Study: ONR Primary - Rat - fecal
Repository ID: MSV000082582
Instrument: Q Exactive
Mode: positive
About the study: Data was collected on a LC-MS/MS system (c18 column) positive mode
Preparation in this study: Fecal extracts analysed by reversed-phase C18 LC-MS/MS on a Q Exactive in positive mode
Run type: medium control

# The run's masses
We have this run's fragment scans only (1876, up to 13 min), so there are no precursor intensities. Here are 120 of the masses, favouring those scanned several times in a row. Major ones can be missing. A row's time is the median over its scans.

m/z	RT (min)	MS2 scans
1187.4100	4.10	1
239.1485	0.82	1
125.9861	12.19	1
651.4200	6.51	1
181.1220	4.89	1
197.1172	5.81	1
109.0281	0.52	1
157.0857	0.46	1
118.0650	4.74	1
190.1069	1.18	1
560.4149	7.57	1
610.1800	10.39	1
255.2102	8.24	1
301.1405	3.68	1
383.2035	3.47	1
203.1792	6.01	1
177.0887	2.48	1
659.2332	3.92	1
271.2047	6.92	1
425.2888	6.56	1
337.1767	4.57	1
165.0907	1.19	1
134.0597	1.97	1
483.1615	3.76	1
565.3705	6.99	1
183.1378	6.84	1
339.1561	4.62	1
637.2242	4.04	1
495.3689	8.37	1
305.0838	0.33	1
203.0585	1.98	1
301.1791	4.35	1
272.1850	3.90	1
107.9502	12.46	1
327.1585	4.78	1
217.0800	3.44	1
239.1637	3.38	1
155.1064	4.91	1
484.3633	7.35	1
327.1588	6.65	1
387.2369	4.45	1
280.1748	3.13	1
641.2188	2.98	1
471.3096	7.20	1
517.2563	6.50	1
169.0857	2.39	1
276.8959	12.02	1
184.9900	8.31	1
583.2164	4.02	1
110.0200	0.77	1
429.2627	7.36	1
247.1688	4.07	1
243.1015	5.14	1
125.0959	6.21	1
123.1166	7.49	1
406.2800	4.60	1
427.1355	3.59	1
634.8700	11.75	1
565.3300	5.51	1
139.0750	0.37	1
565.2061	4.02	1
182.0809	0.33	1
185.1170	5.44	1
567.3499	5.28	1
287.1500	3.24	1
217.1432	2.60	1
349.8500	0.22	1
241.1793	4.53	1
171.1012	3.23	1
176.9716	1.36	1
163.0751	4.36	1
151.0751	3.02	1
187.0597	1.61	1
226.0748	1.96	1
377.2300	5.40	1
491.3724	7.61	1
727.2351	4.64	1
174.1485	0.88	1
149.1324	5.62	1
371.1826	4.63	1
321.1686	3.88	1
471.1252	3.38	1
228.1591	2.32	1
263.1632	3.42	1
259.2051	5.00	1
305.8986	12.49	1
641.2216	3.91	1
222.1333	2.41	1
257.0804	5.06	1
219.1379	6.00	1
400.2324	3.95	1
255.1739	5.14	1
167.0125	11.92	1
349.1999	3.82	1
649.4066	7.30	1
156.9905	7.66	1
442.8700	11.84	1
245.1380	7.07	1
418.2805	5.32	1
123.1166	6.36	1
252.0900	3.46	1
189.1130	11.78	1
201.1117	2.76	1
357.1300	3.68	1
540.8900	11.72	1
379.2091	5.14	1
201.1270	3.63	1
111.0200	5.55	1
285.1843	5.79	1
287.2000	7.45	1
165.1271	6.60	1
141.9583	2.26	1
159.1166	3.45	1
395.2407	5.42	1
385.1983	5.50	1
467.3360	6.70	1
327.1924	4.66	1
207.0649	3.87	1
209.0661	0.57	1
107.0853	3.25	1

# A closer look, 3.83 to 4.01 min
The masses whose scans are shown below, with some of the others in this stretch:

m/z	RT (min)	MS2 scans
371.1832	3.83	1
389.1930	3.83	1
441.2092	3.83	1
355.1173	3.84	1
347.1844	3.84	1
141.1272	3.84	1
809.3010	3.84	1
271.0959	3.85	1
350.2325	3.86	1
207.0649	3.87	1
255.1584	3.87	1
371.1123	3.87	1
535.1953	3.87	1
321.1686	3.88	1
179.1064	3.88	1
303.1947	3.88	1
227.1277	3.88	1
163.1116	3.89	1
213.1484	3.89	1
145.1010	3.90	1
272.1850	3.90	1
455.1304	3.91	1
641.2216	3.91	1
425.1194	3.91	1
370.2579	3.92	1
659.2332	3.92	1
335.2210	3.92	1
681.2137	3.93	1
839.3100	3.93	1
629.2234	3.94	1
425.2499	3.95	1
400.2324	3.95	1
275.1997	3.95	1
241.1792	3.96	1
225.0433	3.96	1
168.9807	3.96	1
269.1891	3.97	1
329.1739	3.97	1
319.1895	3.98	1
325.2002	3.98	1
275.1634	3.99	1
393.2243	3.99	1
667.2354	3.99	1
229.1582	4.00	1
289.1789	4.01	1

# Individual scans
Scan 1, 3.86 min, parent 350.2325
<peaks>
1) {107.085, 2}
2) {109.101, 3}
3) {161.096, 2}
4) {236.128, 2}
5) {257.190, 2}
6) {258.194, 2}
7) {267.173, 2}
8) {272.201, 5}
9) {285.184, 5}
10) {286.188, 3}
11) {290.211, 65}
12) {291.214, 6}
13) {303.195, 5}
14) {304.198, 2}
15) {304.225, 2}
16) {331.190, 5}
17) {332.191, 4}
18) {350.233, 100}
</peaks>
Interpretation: Best ion formula, uncertain: C20H32NO4+. (p = 0.86).
Peak assignments:
m/z 272.201 C18H26NO+ (loss of C2H6O3)
m/z 285.184 C19H25O2+
m/z 290.211 C18H28NO2+ (loss of C2H4O2)
m/z 303.195 C19H27O3+ (loss of CH5NO)
m/z 350.233 precursor

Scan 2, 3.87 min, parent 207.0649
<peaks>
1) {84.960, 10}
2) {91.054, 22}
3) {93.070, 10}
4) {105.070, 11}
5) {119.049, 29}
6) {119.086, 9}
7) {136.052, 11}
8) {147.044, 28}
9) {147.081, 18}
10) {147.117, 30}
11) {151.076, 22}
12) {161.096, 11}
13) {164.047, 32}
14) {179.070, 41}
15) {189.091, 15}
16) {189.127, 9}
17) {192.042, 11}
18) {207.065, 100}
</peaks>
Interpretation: C11H11O4+; most likely C11H10O4 as [M+H]+. No structure assigned. (p = 0.91).
Peak assignments:
m/z 91.054 C7H7+ (loss of C4H4O4)
m/z 93.070 C7H9+ (loss of C4H2O4)
m/z 105.070 C8H9+ (loss of C3H2O4)
m/z 119.049 C8H7O+ (loss of C3H4O3)
m/z 119.086 C9H11+ (loss of C2O4)
m/z 136.052 C8H8O2+•
m/z 147.044 C9H7O2+ (loss of C2H4O2)
m/z 151.076 C9H11O2+ (loss of C2O2)
m/z 164.047 C9H8O3+•
m/z 179.070 C10H11O3+ (loss of CO)
m/z 192.042 C10H8O4+•
m/z 207.065 precursor

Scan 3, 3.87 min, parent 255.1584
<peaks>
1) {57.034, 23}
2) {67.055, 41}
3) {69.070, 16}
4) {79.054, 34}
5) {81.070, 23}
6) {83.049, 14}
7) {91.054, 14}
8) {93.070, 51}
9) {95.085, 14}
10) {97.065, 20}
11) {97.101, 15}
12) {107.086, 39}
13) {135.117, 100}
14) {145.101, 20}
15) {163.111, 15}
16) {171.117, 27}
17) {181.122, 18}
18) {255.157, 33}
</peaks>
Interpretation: C14H23O4+; most likely C14H22O4 as [M+H]+. No structure assigned. (p = 0.70).
Peak assignments:
m/z 57.034 C3H5O+ (loss of C11H18O3)
m/z 67.055 C5H7+ (loss of C9H16O4)
m/z 69.070 C5H9+ (loss of C9H14O4)
m/z 79.054 C6H7+ (loss of C8H16O4)
m/z 81.070 C6H9+ (loss of C8H14O4)
m/z 83.049 C5H7O+ (loss of C9H16O3)
m/z 91.054 C7H7+ (loss of C7H16O4)
m/z 93.070 C7H9+ (loss of C7H14O4)
m/z 95.085 C7H11+ (loss of C7H12O4)
m/z 97.065 C6H9O+ (loss of C8H14O3)
m/z 97.101 C7H13+ (loss of C7H10O4)
m/z 107.086 C8H11+ (loss of C6H12O4)
m/z 135.117 C10H15+ (loss of C4H8O4)
m/z 145.101 C11H13+
m/z 163.111 C11H15O+ (loss of C3H8O3)
m/z 171.117 C13H15+
m/z 181.122 C11H17O2+ (loss of C3H6O2)
m/z 255.157 precursor

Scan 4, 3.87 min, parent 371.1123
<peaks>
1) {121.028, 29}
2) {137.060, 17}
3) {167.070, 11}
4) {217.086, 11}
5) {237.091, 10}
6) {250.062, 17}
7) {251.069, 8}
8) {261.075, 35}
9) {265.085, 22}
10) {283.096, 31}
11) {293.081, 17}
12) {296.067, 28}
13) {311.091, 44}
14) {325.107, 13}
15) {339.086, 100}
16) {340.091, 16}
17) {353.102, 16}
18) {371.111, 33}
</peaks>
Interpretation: Composition C20H19O7+; not identified further. (p = 1.00).
Peak assignments:
m/z 121.028 C7H5O2+
m/z 137.060 C8H9O2+
m/z 167.070 C9H11O3+
m/z 217.086 C13H13O3+ (loss of C7H6O4)
m/z 237.091 C16H13O2+ (loss of C4H6O5)
m/z 250.062 C16H10O3+•
m/z 261.075 C14H13O5+ (loss of C6H6O2)
m/z 265.085 C17H13O3+ (loss of C3H6O4)
m/z 283.096 C17H15O4+ (loss of C3H4O3)
m/z 293.081 C18H13O4+ (loss of C2H6O3)
m/z 296.067 C17H12O5+•
m/z 311.091 C18H15O5+ (loss of C2H4O2)
m/z 325.107 C19H17O5+ (loss of CH2O2)
m/z 339.086 C19H15O6+ (loss of CH4O)
m/z 353.102 C20H17O6+ (loss of H2O)
m/z 371.111 precursor

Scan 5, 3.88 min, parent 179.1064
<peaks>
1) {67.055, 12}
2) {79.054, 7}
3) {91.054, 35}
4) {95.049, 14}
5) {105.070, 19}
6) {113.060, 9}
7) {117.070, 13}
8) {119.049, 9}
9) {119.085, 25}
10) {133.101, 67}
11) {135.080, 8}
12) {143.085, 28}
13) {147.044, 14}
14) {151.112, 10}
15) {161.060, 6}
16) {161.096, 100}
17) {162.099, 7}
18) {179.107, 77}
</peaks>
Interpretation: Composition C11H15O2+; not identified further. (p = 0.99).
Peak assignments:
m/z 67.055 C5H7+ (loss of C6H8O2)
m/z 79.054 C6H7+ (loss of C5H8O2)
m/z 91.054 C7H7+ (loss of C4H8O2)
m/z 95.049 C6H7O+ (loss of C5H8O)
m/z 105.070 C8H9+ (loss of C3H6O2)
m/z 113.060 C6H9O2+ (loss of C5H6)
m/z 117.070 C9H9+ (loss of C2H6O2)
m/z 119.049 C8H7O+ (loss of C3H8O)
m/z 119.085 C9H11+ (loss of C2H4O2)
m/z 133.101 C10H13+ (loss of CH2O2)
m/z 135.080 C9H11O+ (loss of C2H4O)
m/z 143.085 C11H11+ (loss of 2 H2O)
m/z 151.112 C10H15O+ (loss of CO)
m/z 161.096 C11H13O+ (loss of H2O)
m/z 179.107 precursor

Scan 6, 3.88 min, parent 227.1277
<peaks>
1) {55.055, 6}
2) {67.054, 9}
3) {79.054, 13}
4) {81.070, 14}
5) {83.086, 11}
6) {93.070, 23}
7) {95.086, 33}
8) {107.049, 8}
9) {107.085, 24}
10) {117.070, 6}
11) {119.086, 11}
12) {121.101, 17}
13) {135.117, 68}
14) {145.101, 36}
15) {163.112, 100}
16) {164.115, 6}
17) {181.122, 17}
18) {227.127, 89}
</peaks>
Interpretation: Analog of Dodecanedioic acid (O=C(O)CCCCCCCCCCC(=O)O); mass difference -4.0313, -H4. (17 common, 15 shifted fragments) Formula C12H18O4, [M+H]+. The formula is firmer than the structure.
Peak assignments:
m/z 55.055 C4H7+ (loss of C8H12O4)
m/z 67.054 C5H7+ (loss of C7H12O4)
m/z 79.054 C6H7+ (loss of C6H12O4)
m/z 81.070 C6H9+ (loss of C6H10O4)
m/z 83.086 C6H11+ (loss of C6H8O4)
m/z 93.070 C7H9+ (loss of C5H10O4)
m/z 95.086 C7H11+ (loss of C5H8O4)
m/z 107.049 C7H7O+ (loss of C5H12O3)
m/z 107.085 C8H11+ (loss of C4H8O4)
m/z 117.070 C9H9+
m/z 119.086 C9H11+ (loss of C3H8O4)
m/z 121.101 C9H13+ (loss of C3H6O4)
m/z 135.117 C10H15+ (loss of C2H4O4)
m/z 145.101 C11H13+
m/z 163.112 C11H15O+ (loss of CH2O2 + H2O)
m/z 181.122 C11H17O2+ (loss of CH2O2)
m/z 227.127 precursor

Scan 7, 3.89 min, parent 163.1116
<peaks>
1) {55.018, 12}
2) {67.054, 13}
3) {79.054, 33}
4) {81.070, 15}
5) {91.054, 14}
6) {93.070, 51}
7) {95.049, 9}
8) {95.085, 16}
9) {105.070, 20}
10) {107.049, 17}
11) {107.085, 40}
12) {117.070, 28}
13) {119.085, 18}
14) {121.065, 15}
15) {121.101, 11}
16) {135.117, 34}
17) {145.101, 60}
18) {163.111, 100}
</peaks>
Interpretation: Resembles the [M+H-2H2O]+ spectrum of Dihydrojasmonic Acid (CCCCCC1C(=O)CCC1CC(=O)O, m/z 177.1274); the precursor differs by -CH2. 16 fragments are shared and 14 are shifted. Ion formula C11H15O+. The link is tentative.
Peak assignments:
m/z 55.018 C3H3O+ (loss of C8H12)
m/z 67.054 C5H7+ (loss of C6H8O)
m/z 79.054 C6H7+ (loss of C5H8O)
m/z 81.070 C6H9+ (loss of C5H6O)
m/z 91.054 C7H7+ (loss of C4H8O)
m/z 93.070 C7H9+ (loss of C4H6O)
m/z 95.049 C6H7O+ (loss of C5H8)
m/z 95.085 C7H11+ (loss of C4H4O)
m/z 105.070 C8H9+ (loss of C3H6O)
m/z 107.049 C7H7O+ (loss of C4H8)
m/z 107.085 C8H11+ (loss of C3H4O)
m/z 117.070 C9H9+ (loss of C2H6O)
m/z 119.085 C9H11+ (loss of C2H4O)
m/z 121.065 C8H9O+ (loss of C3H6)
m/z 121.101 C9H13+ (loss of C2H2O)
m/z 135.117 C10H15+ (loss of CO)
m/z 145.101 C11H13+ (loss of H2O)
m/z 163.111 precursor

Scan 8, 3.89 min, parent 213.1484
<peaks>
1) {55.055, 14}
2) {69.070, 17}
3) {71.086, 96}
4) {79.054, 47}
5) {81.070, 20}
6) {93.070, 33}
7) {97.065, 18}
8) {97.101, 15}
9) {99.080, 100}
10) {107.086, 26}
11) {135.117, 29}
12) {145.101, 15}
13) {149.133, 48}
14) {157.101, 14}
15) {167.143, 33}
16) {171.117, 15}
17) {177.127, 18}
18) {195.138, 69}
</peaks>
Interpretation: Level 3: related to FA 18:2;O, with -C6H12 (-84.0939 Da). (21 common, 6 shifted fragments) That gives C12H20O3 ([M+H]+). The formula is firmer than the structure.
Peak assignments:
m/z 55.055 C4H7+ (loss of C8H14O3)
m/z 69.070 C5H9+ (loss of C7H12O3)
m/z 71.086 C5H11+ (loss of C7H10O3)
m/z 79.054 C6H7+ (loss of C6H14O3)
m/z 81.070 C6H9+ (loss of C6H12O3)
m/z 93.070 C7H9+ (loss of C5H12O3)
m/z 97.065 C6H9O+ (loss of C6H12O2)
m/z 97.101 C7H13+ (loss of C5H8O3)
m/z 99.080 C6H11O+ (loss of C6H10O2)
m/z 107.086 C8H11+ (loss of C4H10O3)
m/z 135.117 C10H15+ (loss of C2H6O3)
m/z 145.101 C11H13+
m/z 149.133 C11H17+ (loss of CH2O2 + H2O)
m/z 167.143 C11H19O+ (loss of CH2O2)
m/z 177.127 C12H17O+ (loss of 2 H2O)
m/z 195.138 C12H19O2+ (loss of H2O)

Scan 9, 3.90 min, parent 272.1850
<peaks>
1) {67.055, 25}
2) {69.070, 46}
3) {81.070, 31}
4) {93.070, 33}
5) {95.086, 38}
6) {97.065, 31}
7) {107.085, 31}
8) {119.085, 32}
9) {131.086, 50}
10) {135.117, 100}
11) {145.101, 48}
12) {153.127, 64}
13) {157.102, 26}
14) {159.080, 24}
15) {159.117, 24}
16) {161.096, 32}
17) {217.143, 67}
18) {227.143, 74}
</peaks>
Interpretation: Comes out with scan 3, and the two masses fit one molecule, C14H22O4, as [M+H]+ there and [M+NH4]+ here. The ion is then C14H26NO4+.
Peak assignments:
m/z 67.055 C5H7+
m/z 69.070 C5H9+
m/z 81.070 C6H9+ (loss of C8H17NO4)
m/z 93.070 C7H9+ (loss of C7H17NO4)
m/z 95.086 C7H11+ (loss of C7H15NO4)
m/z 97.065 C6H9O+ (loss of C8H17NO3)
m/z 107.085 C8H11+ (loss of C6H15NO4)
m/z 119.085 C9H11+
m/z 131.086 C10H11+
m/z 135.117 C10H15+ (loss of C4H11NO4)
m/z 145.101 C11H13+
m/z 153.127 C10H17O+ (loss of C4H9NO3)
m/z 157.102 C12H13+
m/z 159.080 C11H11O+
m/z 159.117 C12H15+
m/z 161.096 C11H13O+
m/z 217.143 C11H21O4+ (loss of C3H5N)

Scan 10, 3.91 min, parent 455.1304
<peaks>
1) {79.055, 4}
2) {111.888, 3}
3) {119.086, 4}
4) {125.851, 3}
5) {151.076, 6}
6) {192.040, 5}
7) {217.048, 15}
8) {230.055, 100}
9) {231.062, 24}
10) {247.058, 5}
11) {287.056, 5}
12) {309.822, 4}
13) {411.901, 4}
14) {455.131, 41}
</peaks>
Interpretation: C22H24NaO9+; most likely C22H24O9 as [M+Na]+. No structure assigned. (p = 0.95).
Chance of each structure for C22H24O9 [M+Na]+:
COc1cc(C(=O)C(CO)Oc2c(OC)cc(C=CC=O)cc2OC)cc(OC)c1O (in silico) 0.15
COC(=O)C=Cc1ccc(OC(CO)C(=O)c2cc(OC)c(O)c(OC)c2)c(OC)c1 (in silico) 0.07
none of these 0.78
Peak assignments:
m/z 119.086 C9H11+
m/z 151.076 C9H11O2+
m/z 217.048 C10H10NaO4+
m/z 230.055 C11H11NaO4+•
m/z 231.062 C11H12NaO4+
m/z 247.058 C11H12NaO5+
m/z 287.056 C15H11O6+ (loss of C7H13NaO3)
m/z 455.131 precursor

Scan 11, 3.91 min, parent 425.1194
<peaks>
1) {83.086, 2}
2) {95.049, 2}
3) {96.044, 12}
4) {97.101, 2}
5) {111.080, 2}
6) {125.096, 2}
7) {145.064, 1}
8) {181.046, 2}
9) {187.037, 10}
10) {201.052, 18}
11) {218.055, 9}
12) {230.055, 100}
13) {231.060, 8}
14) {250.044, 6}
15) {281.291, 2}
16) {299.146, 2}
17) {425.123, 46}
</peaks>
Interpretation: C21H22NaO8+; most likely C21H22O8 as [M+Na]+. No structure assigned. (p = 0.96).
Chance of each structure for C21H22O8 [M+Na]+:
COc1cc(C(=O)C(CO)Oc2c(OC)cc(C=CC=O)cc2OC)ccc1O (in silico) 0.20
none of these 0.80
Peak assignments:
m/z 187.037 C9H8NaO3+
m/z 201.052 C10H10NaO3+
m/z 230.055 C11H11NaO4+•
m/z 425.123 precursor

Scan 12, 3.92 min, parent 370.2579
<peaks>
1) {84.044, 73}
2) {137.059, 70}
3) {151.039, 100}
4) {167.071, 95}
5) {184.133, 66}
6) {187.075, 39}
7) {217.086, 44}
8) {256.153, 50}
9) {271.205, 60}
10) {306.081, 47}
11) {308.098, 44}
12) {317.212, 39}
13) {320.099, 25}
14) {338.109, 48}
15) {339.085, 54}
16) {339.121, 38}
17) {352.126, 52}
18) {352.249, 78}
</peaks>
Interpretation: Composition C20H36NO5+; not identified further. (p = 0.98).
Peak assignments:
m/z 84.044 C4H6NO+
m/z 137.059 C8H9O2+
m/z 151.039 C8H7O3+
m/z 167.071 C9H11O3+
m/z 184.133 C10H18NO2+ (loss of C10H18O3)
m/z 187.075 C12H11O2+
m/z 271.205 C19H27O+
m/z 352.249 C20H34NO4+ (loss of H2O)

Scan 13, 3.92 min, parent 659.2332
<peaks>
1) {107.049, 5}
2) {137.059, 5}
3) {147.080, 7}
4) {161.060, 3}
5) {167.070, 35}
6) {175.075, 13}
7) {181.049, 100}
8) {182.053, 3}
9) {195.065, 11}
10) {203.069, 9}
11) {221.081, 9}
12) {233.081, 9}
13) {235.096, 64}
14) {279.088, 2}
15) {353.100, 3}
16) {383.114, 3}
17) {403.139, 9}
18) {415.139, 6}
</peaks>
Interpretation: C33H39O14+; most likely C33H38O14 as [M+H]+. No structure assigned. (p = 0.94).
Peak assignments:
m/z 107.049 C7H7O+
m/z 137.059 C8H9O2+
m/z 147.080 C10H11O+
m/z 167.070 C9H11O3+
m/z 175.075 C11H11O2+
m/z 181.049 C9H9O4+
m/z 195.065 C10H11O4+
m/z 203.069 C12H11O3+
m/z 221.081 C12H13O4+
m/z 233.081 C13H13O4+
m/z 235.096 C13H15O4+
m/z 403.139 C21H23O8+
m/z 415.139 C22H23O8+

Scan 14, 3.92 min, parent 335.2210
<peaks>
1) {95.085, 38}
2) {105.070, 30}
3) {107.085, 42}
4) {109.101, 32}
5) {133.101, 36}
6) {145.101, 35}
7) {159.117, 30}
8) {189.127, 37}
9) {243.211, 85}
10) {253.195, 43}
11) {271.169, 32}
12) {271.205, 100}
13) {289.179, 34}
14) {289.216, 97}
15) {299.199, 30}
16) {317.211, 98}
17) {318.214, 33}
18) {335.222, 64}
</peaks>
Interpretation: Composition C20H31O4+; not identified further. (p = 1.00).
Peak assignments:
m/z 95.085 C7H11+
m/z 105.070 C8H9+
m/z 107.085 C8H11+
m/z 109.101 C8H13+
m/z 133.101 C10H13+
m/z 145.101 C11H13+ (loss of C9H18O4)
m/z 159.117 C12H15+ (loss of C8H16O4)
m/z 189.127 C13H17O+ (loss of C7H14O3)
m/z 243.211 C18H27+ (loss of C2H4O4)
m/z 253.195 C19H25+
m/z 271.169 C18H23O2+
m/z 271.205 C19H27O+ (loss of CH2O2 + H2O)
m/z 289.179 C18H25O3+ (loss of C2H6O)
m/z 289.216 C19H29O2+ (loss of CH2O2)
m/z 299.199 C20H27O2+ (loss of 2 H2O)
m/z 317.211 C20H29O3+ (loss of H2O)
m/z 335.222 precursor

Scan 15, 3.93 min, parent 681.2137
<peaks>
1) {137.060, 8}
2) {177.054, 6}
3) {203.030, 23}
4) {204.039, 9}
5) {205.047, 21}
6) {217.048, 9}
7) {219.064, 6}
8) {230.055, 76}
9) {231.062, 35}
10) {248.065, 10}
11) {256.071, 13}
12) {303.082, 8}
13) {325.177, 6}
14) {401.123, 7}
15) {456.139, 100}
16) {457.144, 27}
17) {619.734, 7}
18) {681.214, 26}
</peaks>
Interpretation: Elutes with scan 13, and the two masses fit one molecule, C33H38O14, as [M+H]+ there and [M+Na]+ here. So this ion is probably C33H38NaO14+.
Peak assignments:
m/z 137.060 C8H9O2+
m/z 177.054 C10H9O3+
m/z 205.047 C9H10NaO4+
m/z 217.048 C10H10NaO4+
m/z 219.064 C12H11O4+
m/z 230.055 C11H11NaO4+•
m/z 231.062 C11H12NaO4+
m/z 256.071 C13H13NaO4+•
m/z 325.177 C19H26NaO3+
m/z 401.123 C21H21O8+
m/z 456.139 C22H25NaO9+•
m/z 681.214 precursor

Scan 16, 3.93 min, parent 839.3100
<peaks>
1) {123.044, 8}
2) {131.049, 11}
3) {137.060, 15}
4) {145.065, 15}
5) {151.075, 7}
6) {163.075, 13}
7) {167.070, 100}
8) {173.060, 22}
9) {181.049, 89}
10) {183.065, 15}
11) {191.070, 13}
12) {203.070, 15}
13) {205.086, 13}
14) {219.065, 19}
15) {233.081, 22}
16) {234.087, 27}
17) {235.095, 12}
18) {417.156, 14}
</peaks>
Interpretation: C43H51O17+; most likely C43H50O17 as [M+H]+. No structure assigned. (p = 0.92).
Chance of each structure for C43H50O17 [M+H]+:
COc1cc(C(O)C(CO)Oc2c(OC)cc(C3OCC4C(c5cc(OC)c(OC(CO)C(=O)c6cc(OC)c(O)c(OC)c6)c(OC)c5)OCC34)cc2OC)ccc1O (in silico) 0.07
COc1cc(C(=O)C(CO)Oc2c(OC)cc(C(O)C(CO)Oc3c(OC)cc(C4OCC5C(c6cc(OC)c(O)c(OC)c6)OCC45)cc3OC)cc2OC)ccc1O (in silico) 0.03
none of these 0.90
Peak assignments:
m/z 123.044 C7H7O2+
m/z 131.049 C9H7O+
m/z 137.060 C8H9O2+
m/z 145.065 C10H9O+
m/z 151.075 C9H11O2+
m/z 163.075 C10H11O2+
m/z 167.070 C9H11O3+
m/z 173.060 C11H9O2+
m/z 181.049 C9H9O4+
m/z 183.065 C9H11O4+
m/z 191.070 C11H11O3+
m/z 203.070 C12H11O3+
m/z 205.086 C12H13O3+
m/z 219.065 C12H11O4+
m/z 233.081 C13H13O4+
m/z 235.095 C13H15O4+

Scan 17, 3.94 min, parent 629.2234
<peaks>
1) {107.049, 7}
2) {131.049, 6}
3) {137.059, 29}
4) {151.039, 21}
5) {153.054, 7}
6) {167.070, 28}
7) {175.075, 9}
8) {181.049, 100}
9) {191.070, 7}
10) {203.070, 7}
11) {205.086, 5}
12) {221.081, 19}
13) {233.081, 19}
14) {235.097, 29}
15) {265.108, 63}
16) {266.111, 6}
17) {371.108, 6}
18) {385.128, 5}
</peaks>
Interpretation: C32H37O13+; most likely C32H36O13 as [M+H]+. No structure assigned. (p = 0.91). Class: Furanoid lignans.
Peak assignments:
m/z 107.049 C7H7O+
m/z 131.049 C9H7O+
m/z 137.059 C8H9O2+
m/z 151.039 C8H7O3+
m/z 153.054 C8H9O3+
m/z 167.070 C9H11O3+
m/z 175.075 C11H11O2+
m/z 181.049 C9H9O4+
m/z 191.070 C11H11O3+
m/z 203.070 C12H11O3+
m/z 205.086 C12H13O3+
m/z 221.081 C12H13O4+
m/z 233.081 C13H13O4+
m/z 235.097 C13H15O4+
m/z 265.108 C14H17O5+
m/z 385.128 C21H21O7+

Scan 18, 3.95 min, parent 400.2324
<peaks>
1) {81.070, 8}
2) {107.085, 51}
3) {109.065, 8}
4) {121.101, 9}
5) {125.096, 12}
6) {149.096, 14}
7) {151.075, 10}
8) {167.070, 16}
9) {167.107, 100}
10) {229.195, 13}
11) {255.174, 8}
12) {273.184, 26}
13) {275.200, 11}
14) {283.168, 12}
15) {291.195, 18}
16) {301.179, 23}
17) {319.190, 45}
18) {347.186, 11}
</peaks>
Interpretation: C20H34NO7+; most likely C20H30O7 as [M+NH4]+. No structure assigned. (p = 0.95).
Peak assignments:
m/z 81.070 C6H9+
m/z 107.085 C8H11+
m/z 109.065 C7H9O+
m/z 121.101 C9H13+
m/z 125.096 C8H13O+
m/z 149.096 C10H13O+
m/z 151.075 C9H11O2+
m/z 167.070 C9H11O3+
m/z 167.107 C10H15O2+
m/z 229.195 C17H25+ (loss of C3H9NO7)
m/z 255.174 C18H23O+
m/z 273.184 C18H25O2+
m/z 275.200 C18H27O2+ (loss of C2H7NO5)
m/z 291.195 C18H27O3+ (loss of C2H7NO4)
m/z 301.179 C19H25O3+
m/z 319.190 C19H27O4+
m/z 347.186 C20H27O5+ (loss of 2 H2O + NH3)

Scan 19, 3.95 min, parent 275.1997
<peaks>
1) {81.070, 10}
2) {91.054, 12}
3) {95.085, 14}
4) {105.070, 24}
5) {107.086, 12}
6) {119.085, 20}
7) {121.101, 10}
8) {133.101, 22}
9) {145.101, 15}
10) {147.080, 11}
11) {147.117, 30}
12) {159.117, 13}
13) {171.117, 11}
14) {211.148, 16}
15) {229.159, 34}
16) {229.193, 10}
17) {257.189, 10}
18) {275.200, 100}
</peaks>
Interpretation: Composition C18H27O2+; not identified further. (p = 1.00).
Peak assignments:
m/z 81.070 C6H9+ (loss of C12H18O2)
m/z 91.054 C7H7+ (loss of C11H20O2)
m/z 95.085 C7H11+ (loss of C11H16O2)
m/z 105.070 C8H9+ (loss of C10H18O2)
m/z 107.086 C8H11+ (loss of C10H16O2)
m/z 119.085 C9H11+ (loss of C9H16O2)
m/z 121.101 C9H13+ (loss of C9H14O2)
m/z 133.101 C10H13+ (loss of C8H14O2)
m/z 145.101 C11H13+ (loss of C7H14O2)
m/z 147.080 C10H11O+ (loss of C8H16O)
m/z 147.117 C11H15+ (loss of C7H12O2)
m/z 159.117 C12H15+ (loss of C6H12O2)
m/z 171.117 C13H15+ (loss of C5H12O2)
m/z 211.148 C16H19+
m/z 229.159 C16H21O+ (loss of C2H6O)
m/z 257.189 C18H25O+ (loss of H2O)
m/z 275.200 precursor

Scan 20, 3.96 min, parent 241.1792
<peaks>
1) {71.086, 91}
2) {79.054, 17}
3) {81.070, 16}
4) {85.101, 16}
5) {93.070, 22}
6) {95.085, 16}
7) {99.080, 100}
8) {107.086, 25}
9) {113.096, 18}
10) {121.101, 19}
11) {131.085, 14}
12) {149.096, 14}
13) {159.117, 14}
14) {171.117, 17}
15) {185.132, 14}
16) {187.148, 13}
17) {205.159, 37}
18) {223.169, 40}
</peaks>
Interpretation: Tentatively the lipid FA 14:2;O (C14H24O3, [M+H]+). (p = 0.56).
Peak assignments:
m/z 71.086 C5H11+ (loss of C9H14O3)
m/z 79.054 C6H7+ (loss of C8H18O3)
m/z 81.070 C6H9+ (loss of C8H16O3)
m/z 85.101 C6H13+ (loss of C8H12O3)
m/z 93.070 C7H9+ (loss of C7H16O3)
m/z 95.085 C7H11+ (loss of C7H14O3)
m/z 99.080 C6H11O+ (loss of C8H14O2)
m/z 107.086 C8H11+ (loss of C6H14O3)
m/z 113.096 C7H13O+ (loss of C7H12O2)
m/z 121.101 C9H13+ (loss of C5H12O3)
m/z 131.085 C10H11+
m/z 159.117 C12H15+
m/z 171.117 C13H15+
m/z 187.148 C14H19+ (loss of 3 H2O)
m/z 205.159 C14H21O+ (loss of 2 H2O)
m/z 223.169 C14H23O2+ (loss of H2O)

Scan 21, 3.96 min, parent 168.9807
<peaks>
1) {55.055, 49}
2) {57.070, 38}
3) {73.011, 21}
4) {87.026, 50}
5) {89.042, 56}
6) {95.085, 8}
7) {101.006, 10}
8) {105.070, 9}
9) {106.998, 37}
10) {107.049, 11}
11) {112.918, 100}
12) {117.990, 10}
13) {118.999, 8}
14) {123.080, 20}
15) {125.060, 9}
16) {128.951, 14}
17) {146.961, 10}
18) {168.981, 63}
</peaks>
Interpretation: Best ion formula, uncertain: C4H9OS3+. (p = 0.63).
Peak assignments:
m/z 55.055 C4H7+ (loss of H2OS3)
m/z 57.070 C4H9+ (loss of OS3)
m/z 73.011 C3H5S+ (loss of CH4OS2)
m/z 87.026 C4H7S+ (loss of H2OS2)
m/z 89.042 C4H9S+ (loss of OS2)
m/z 101.006 C4H5OS+
m/z 106.998 C3H7S2+ (loss of CH2OS)
m/z 112.918 HOS3+ (loss of C4H8)
m/z 118.999 C4H7S2+ (loss of H2OS)
m/z 128.951 CH5OS3+ (loss of C3H4)
m/z 168.981 precursor

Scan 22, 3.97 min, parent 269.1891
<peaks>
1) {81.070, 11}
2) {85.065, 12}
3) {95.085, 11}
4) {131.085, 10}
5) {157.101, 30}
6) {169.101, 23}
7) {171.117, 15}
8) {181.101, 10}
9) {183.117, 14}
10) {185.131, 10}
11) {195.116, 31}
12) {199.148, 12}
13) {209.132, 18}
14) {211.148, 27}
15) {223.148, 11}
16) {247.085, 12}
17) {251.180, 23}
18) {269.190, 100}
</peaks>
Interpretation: Composition C19H25O+; not identified further. (p = 1.00).
Peak assignments:
m/z 81.070 C6H9+ (loss of C13H16O)
m/z 85.065 C5H9O+ (loss of C14H16)
m/z 95.085 C7H11+ (loss of C12H14O)
m/z 131.085 C10H11+ (loss of C9H14O)
m/z 157.101 C12H13+ (loss of C7H12O)
m/z 169.101 C13H13+ (loss of C6H12O)
m/z 171.117 C13H15+ (loss of C6H10O)
m/z 181.101 C14H13+ (loss of C5H12O)
m/z 183.117 C14H15+ (loss of C5H10O)
m/z 185.131 C14H17+ (loss of C5H8O)
m/z 195.116 C15H15+ (loss of C4H10O)
m/z 199.148 C15H19+ (loss of C4H6O)
m/z 209.132 C16H17+ (loss of C3H8O)
m/z 211.148 C16H19+ (loss of C3H6O)
m/z 223.148 C17H19+ (loss of C2H6O)
m/z 251.180 C19H23+ (loss of H2O)
m/z 269.190 precursor

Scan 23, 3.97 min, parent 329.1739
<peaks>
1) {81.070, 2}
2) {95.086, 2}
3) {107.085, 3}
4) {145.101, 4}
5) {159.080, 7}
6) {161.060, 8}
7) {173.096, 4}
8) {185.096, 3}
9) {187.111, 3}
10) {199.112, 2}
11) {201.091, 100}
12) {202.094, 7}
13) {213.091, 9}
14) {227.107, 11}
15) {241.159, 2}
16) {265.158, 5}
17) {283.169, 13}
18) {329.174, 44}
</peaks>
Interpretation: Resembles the [M+H]+ spectrum of 1,4a-dimethyl-9-oxo-7-propan-2-yl-3,4,10,10a-tetrahydro-2H-phenanthrene-1-carboxylic acid (CC(C)c1ccc2c(c1)C(=O)CC1C(C)(C(=O)O)CCCC21C, m/z 315.1955); the precursor differs by +O -H2. 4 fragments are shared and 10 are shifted. Formula C20H24O4, [M+H]+. Likely change: CH2 oxidized to a carbonyl. The scaffold is a hypothesis.
Peak assignments:
m/z 107.085 C8H11+
m/z 161.060 C10H9O2+ (loss of C10H16O2)
m/z 173.096 C12H13O+ (loss of C8H12O3)
m/z 187.111 C13H15O+ (loss of C7H10O3)
m/z 199.112 C14H15O+ (loss of C6H10O3)
m/z 201.091 C13H13O2+ (loss of C7H12O2)
m/z 213.091 C14H13O2+ (loss of C6H12O2)
m/z 227.107 C15H15O2+ (loss of C5H10O2)
m/z 241.159 C17H21O+ (loss of C3H4O3)
m/z 265.158 C19H21O+ (loss of CH2O2 + H2O)
m/z 283.169 C19H23O2+ (loss of CH2O2)
m/z 329.174 precursor

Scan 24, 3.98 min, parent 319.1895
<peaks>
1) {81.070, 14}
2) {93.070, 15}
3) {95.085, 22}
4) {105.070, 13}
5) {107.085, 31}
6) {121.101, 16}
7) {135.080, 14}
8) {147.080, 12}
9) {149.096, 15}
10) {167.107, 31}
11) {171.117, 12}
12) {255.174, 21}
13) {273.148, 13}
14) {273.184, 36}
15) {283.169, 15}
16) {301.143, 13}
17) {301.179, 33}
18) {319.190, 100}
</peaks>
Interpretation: Composition C19H27O4+; not identified further. (p = 1.00).
Peak assignments:
m/z 81.070 C6H9+
m/z 93.070 C7H9+
m/z 95.085 C7H11+
m/z 105.070 C8H9+
m/z 107.085 C8H11+
m/z 121.101 C9H13+ (loss of C10H14O4)
m/z 135.080 C9H11O+ (loss of C10H16O3)
m/z 147.080 C10H11O+ (loss of C9H16O3)
m/z 149.096 C10H13O+ (loss of C9H14O3)
m/z 167.107 C10H15O2+ (loss of C9H12O2)
m/z 171.117 C13H15+ (loss of C6H12O4)
m/z 255.174 C18H23O+ (loss of CH2O2 + H2O)
m/z 273.148 C17H21O3+ (loss of C2H6O)
m/z 273.184 C18H25O2+ (loss of CH2O2)
m/z 283.169 C19H23O2+ (loss of 2 H2O)
m/z 301.179 C19H25O3+ (loss of H2O)
m/z 319.190 precursor

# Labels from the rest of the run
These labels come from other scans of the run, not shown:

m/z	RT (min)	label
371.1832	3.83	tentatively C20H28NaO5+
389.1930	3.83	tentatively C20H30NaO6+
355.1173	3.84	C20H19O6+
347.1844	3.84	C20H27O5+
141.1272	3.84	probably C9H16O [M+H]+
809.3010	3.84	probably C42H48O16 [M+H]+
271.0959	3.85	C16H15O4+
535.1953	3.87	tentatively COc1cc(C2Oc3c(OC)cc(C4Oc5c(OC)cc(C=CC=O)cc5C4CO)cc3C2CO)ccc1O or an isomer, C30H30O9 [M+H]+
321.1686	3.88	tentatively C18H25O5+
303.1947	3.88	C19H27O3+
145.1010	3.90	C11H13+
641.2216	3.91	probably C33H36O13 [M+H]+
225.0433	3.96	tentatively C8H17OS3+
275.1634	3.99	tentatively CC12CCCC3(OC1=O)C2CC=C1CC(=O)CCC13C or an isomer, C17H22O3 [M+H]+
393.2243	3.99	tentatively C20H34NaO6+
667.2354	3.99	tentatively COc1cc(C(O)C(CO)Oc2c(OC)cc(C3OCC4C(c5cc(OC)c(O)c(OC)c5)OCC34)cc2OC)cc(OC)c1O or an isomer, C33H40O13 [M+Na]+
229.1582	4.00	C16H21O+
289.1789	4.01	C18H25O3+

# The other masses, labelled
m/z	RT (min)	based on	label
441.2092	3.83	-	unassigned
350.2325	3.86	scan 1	tentatively C20H32NO4+
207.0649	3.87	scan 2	probably C11H10O4 [M+H]+
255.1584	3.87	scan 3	probably C14H22O4 [M+H]+
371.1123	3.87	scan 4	C20H19O7+
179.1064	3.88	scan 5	C11H15O2+
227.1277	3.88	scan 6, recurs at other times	probably C12H18O4 [M+H]+ (perhaps background, or a peak's tail)
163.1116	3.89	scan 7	C11H15O+
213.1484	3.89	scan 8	probably C12H20O3 [M+H]+
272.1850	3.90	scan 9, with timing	probably [M+NH4]+ of the molecule that gives 255.1584 (C14H22O4)
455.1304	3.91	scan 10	probably C22H24O9 [M+Na]+
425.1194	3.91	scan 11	probably C21H22O8 [M+Na]+
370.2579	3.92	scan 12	C20H36NO5+
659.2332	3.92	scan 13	probably C33H38O14 [M+H]+
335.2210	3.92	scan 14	C20H31O4+
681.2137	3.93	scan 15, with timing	probably [M+Na]+ of the molecule that gives 659.2332 (C33H38O14)
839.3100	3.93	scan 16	probably C43H50O17 [M+H]+
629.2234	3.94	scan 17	probably C32H36O13 [M+H]+
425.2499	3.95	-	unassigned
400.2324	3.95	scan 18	probably C20H30O7 [M+NH4]+
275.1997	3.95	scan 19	C18H27O2+
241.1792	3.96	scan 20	tentatively FA 14:2;O, C14H24O3 [M+H]+
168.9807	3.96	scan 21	tentatively C4H9OS3+
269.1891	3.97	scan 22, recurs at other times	C19H25O+ (perhaps background, or a peak's tail)
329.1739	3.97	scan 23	probably C20H24O4 [M+H]+
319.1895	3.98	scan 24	C19H27O4+
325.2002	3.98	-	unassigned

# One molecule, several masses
- At 3.87 min, 2 masses probably come from one molecule, C14H22O4: 255.1584 [M+H]+ and 272.1850 [M+NH4]+.
- At 3.92 min, 2 masses probably come from one molecule, C33H38O14: 659.2332 [M+H]+ and 681.2137 [M+Na]+.